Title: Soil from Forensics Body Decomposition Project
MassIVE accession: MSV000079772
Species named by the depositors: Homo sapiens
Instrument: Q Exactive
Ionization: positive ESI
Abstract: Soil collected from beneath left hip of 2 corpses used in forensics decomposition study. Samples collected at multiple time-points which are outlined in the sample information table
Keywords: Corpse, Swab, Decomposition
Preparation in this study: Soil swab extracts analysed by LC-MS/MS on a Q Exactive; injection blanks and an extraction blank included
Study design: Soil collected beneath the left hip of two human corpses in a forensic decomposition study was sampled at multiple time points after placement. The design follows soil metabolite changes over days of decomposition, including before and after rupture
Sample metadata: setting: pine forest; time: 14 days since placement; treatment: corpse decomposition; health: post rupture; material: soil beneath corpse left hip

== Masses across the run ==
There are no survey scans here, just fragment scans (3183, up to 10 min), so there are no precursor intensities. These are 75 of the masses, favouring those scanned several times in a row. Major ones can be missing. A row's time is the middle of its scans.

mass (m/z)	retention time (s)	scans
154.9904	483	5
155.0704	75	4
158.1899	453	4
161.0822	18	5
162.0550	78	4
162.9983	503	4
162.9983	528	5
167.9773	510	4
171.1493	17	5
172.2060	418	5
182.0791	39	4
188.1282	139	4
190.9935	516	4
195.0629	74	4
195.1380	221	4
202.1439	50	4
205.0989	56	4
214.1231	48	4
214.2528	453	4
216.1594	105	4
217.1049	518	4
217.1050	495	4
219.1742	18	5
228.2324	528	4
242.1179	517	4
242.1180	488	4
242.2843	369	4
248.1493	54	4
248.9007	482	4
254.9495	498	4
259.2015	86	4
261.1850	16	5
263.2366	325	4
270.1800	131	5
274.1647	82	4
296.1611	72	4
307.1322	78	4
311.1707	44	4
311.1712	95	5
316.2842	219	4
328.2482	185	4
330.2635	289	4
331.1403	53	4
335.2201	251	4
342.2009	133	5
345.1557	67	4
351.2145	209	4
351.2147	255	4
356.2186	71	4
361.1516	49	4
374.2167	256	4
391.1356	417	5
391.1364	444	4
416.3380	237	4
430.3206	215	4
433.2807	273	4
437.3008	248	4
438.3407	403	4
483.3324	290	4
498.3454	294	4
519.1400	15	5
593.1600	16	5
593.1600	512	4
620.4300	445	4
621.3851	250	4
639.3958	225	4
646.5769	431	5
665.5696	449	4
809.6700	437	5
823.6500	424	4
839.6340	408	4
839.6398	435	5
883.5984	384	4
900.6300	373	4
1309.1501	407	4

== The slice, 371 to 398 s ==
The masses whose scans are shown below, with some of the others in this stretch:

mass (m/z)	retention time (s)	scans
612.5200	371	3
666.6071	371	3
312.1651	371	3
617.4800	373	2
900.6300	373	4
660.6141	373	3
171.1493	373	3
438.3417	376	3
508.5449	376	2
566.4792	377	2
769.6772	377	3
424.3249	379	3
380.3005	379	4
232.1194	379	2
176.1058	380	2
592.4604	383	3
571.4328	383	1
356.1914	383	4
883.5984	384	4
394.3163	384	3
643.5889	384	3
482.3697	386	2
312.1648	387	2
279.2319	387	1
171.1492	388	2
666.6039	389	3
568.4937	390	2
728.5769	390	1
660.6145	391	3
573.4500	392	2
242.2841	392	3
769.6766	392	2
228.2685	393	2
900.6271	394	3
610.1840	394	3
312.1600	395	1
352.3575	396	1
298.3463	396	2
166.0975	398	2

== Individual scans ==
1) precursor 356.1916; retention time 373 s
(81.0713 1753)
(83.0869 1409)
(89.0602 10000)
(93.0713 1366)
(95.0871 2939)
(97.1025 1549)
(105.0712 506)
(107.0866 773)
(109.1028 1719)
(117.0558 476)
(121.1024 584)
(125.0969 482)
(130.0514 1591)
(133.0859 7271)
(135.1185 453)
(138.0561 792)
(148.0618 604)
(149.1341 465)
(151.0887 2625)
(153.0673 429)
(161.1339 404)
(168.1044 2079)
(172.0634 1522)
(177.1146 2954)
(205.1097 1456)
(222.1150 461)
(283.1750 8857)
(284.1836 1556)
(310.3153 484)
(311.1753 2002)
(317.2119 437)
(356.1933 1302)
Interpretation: Ion formula probably C14H30NO9+. This spectrum alone may not be enough to confirm it. Confidence 0.68.
Peak formulas, by exact mass:
356.1933 precursor
283.1750 C12H27O7+ loss of C2H3NO2
205.1097 C12H15NO2+•
177.1146 C11H15NO+•
107.0866 C8H11+
89.0602 C4H9O2+

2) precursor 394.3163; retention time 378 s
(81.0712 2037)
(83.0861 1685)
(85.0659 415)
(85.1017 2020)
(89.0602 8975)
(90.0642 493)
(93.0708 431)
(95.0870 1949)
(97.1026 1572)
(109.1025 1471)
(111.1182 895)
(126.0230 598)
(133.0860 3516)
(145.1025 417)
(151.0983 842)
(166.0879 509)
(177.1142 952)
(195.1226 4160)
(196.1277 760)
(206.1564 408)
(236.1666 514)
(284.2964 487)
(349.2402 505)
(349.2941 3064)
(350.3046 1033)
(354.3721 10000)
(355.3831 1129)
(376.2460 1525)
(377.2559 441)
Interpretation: C20H44NO6+; most likely C20H40O6 as [M+NH4]+. No structure assigned. Confidence 0.86. Class: Carboxylic acids and derivatives. This scan alone may not settle the call.
Possible structures for C20H40O6 [M+NH4]+ (probability):
CCCCCCCCCCCOCCOCCOCCOCCOC=O (in silico) (0.10)
other (0.90)
Peak formulas, by exact mass:
349.2941 C19H41O5+ loss of CH3NO
284.2964 C18H38NO+
195.1226 C8H19O5+
93.0708 C7H9+
89.0602 C4H9O2+
85.1017 C6H13+
83.0861 C6H11+

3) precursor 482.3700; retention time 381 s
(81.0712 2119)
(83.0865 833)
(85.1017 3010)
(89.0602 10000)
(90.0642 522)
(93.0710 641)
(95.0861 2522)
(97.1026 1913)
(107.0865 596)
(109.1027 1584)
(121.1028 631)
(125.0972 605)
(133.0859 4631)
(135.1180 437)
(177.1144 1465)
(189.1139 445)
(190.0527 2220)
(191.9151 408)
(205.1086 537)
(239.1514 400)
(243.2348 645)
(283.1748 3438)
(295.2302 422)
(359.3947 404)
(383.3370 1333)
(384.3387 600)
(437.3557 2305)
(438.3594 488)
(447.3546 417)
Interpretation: C24H52NO8+; most likely C24H48O8 as [M+NH4]+. No structure assigned. Confidence 0.77. Class: Carboxylic acids and derivatives.
Peak formulas, by exact mass:
283.1748 C12H27O7+
177.1144 C11H15NO+•
135.1180 C10H15+
107.0865 C8H11+
95.0861 C7H11+
93.0710 C7H9+
89.0602 C4H9O2+
85.1017 C6H13+
83.0865 C6H11+

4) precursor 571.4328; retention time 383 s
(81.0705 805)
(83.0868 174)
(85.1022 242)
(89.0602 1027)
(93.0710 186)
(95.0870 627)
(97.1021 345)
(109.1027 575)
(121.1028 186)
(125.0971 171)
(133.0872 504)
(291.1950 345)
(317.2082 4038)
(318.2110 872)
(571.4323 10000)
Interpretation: Ion formula probably C34H60NaO5+.
Peak formulas, by exact mass:
571.4323 precursor
317.2082 C18H30NaO3+
291.1950 C18H27O3+
97.1021 C7H13+
93.0710 C7H9+
85.1022 C6H13+
81.0705 C6H9+

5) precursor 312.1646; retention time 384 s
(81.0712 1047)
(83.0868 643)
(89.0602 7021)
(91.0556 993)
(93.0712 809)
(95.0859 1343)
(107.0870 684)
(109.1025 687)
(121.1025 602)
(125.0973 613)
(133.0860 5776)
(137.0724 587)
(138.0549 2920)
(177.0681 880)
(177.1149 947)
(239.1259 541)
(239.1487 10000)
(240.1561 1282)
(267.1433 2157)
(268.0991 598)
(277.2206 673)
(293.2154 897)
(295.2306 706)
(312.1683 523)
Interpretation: Neutral losses: CH3NO to 267.1433. Formula candidates: C12H26NO8+, score 0.61. If right, neutral C12H22O8, [M+NH4]+. Under C12H26NO8+: assigned product ions: 267.1433 C11H23O7+, 239.1487 C10H23O6+, 95.0859 C7H11+, 89.0602 C4H9O2+.

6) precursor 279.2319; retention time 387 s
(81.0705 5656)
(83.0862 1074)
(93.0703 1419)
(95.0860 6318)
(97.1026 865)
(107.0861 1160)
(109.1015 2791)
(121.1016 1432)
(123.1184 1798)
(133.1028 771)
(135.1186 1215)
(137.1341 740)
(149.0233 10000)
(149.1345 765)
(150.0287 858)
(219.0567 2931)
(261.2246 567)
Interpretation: The ion is C18H31O2+. Confidence 0.98. Class: Fatty Acyls. This scan alone may not settle the call.
Peak formulas, by exact mass:
109.1015 C8H13+
107.0861 C8H11+
95.0860 C7H11+
93.0703 C7H9+
83.0862 C6H11+
81.0705 C6H9+

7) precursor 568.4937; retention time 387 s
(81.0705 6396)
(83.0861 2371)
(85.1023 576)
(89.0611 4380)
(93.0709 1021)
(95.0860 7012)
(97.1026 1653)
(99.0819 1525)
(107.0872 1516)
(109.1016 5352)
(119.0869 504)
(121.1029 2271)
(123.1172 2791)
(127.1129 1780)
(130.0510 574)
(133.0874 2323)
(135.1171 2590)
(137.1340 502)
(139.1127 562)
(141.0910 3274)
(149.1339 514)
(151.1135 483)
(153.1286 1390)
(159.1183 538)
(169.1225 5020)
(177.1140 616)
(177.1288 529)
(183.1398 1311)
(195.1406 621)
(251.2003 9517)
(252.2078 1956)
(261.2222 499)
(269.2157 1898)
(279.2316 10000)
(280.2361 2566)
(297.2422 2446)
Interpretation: Ion formula probably C34H66NO5+. Confidence 0.56.
Peak formulas, by exact mass:
297.2422 C18H33O3+
279.2316 C18H31O2+
261.2222 C18H29O+
251.2003 C16H27O2+
169.1225 C10H17O2+
153.1286 C10H17O+
141.0910 C8H13O2+
139.1127 C9H15O+
135.1171 C10H15+
127.1129 C8H15O+
123.1172 C9H15+
109.1016 C8H13+
95.0860 C7H11+
93.0709 C7H9+
85.1023 C6H13+
83.0861 C6H11+
81.0705 C6H9+

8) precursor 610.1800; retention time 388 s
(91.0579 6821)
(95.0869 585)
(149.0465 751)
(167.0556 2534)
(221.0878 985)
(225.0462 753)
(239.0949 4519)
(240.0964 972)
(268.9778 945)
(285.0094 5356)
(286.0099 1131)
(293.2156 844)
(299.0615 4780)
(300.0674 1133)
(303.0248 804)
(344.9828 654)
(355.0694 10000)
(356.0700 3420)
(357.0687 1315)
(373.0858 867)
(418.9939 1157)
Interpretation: Likely siloxane background ion. Confidence 0.95.

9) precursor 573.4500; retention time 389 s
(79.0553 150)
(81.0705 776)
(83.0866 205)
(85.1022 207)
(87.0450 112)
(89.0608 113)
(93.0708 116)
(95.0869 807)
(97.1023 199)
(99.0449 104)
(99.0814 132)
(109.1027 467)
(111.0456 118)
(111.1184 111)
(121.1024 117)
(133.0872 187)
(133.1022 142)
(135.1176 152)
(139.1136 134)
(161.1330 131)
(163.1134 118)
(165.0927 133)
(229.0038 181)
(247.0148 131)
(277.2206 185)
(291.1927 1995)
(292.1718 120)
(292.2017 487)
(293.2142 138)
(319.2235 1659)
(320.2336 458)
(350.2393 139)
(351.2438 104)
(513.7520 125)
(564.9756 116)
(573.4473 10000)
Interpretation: Small ions: 161.1330 C12H17+, 135.1176 C10H15+, 81.0705 C6H9+.

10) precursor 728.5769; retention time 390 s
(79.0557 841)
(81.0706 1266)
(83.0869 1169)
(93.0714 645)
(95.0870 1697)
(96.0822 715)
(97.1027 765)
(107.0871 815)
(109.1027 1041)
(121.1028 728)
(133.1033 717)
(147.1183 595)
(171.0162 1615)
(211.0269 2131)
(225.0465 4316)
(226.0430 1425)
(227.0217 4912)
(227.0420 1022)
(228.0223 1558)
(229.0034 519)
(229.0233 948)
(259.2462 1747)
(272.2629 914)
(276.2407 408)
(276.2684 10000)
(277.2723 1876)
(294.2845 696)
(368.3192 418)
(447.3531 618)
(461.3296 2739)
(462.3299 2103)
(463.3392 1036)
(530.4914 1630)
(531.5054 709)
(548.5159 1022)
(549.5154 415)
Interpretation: Neutral losses: C6H12O6 to 548.5159. Small ions: 81.0706 C6H9+.

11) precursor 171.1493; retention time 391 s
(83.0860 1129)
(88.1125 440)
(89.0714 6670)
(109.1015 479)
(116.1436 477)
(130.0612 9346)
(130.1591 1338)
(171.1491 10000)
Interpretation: Ion formula probably C9H19N2O+.

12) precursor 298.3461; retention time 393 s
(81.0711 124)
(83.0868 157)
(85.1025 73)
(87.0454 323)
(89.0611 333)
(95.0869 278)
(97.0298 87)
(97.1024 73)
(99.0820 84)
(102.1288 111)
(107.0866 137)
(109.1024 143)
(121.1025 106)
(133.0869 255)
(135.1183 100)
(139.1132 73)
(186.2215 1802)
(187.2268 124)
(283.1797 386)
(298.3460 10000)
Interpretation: Ion formula probably C20H44N+. Confidence 0.66. Class: Organonitrogen compounds.
Peak formulas, by exact mass:
298.3460 precursor
186.2215 C12H28N+
102.1288 C6H16N+

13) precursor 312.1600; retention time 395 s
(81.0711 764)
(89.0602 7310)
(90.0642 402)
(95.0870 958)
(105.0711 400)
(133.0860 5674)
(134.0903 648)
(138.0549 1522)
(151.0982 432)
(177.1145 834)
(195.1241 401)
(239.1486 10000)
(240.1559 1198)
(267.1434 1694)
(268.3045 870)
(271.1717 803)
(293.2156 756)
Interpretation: Small ions: 138.0549 C7H8NO2+, 89.0602 C4H9O2+.

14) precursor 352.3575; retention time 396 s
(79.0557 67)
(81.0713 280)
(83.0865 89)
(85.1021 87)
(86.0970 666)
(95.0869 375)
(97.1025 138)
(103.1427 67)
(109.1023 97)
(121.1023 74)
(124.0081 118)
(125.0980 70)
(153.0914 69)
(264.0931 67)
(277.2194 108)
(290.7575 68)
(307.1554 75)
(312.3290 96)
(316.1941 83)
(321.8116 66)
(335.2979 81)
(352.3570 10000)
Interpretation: Ion formula probably C23H46NO+. This scan alone may not settle the call.

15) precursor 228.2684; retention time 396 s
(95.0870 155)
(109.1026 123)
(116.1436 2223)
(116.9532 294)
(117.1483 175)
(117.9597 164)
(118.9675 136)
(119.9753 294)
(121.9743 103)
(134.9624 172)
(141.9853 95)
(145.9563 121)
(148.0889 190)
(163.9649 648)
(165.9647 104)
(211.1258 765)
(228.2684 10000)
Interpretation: Ion formula probably C15H34N+. This scan alone may not settle the call. Confidence 0.79.
Peak formulas, by exact mass:
228.2684 precursor
116.1436 C7H18N+

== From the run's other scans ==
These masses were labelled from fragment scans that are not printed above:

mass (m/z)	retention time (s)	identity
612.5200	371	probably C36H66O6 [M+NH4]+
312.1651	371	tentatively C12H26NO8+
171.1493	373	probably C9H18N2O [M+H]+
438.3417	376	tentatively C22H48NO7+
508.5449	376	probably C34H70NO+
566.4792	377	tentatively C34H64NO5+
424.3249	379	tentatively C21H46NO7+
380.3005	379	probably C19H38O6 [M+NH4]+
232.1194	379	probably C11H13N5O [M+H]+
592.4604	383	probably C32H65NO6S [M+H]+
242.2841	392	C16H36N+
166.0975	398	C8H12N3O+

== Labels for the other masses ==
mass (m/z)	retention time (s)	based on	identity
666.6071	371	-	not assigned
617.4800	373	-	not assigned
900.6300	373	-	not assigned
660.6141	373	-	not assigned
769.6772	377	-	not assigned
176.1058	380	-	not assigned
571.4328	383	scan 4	tentatively C34H60NaO5+
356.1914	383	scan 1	tentatively C14H30NO9+
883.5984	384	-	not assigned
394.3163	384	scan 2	probably C20H40O6 [M+NH4]+
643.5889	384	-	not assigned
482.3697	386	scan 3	probably C24H48O8 [M+NH4]+
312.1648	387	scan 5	not assigned
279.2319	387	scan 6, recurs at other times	probably C18H31O2+ (perhaps background, or a peak's tail)
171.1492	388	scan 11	tentatively C9H19N2O+
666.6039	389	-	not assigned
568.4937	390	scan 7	tentatively C34H66NO5+
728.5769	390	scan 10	not assigned
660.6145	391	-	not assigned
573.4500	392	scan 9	not assigned
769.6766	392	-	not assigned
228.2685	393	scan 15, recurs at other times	tentatively C15H34N+ (perhaps background, or a peak's tail)
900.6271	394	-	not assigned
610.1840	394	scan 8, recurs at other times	probably a siloxane background ion (perhaps background, or a peak's tail)
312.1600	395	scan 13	not assigned
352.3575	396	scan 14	tentatively C23H46NO+
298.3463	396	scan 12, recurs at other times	tentatively C20H44N+ (perhaps background, or a peak's tail)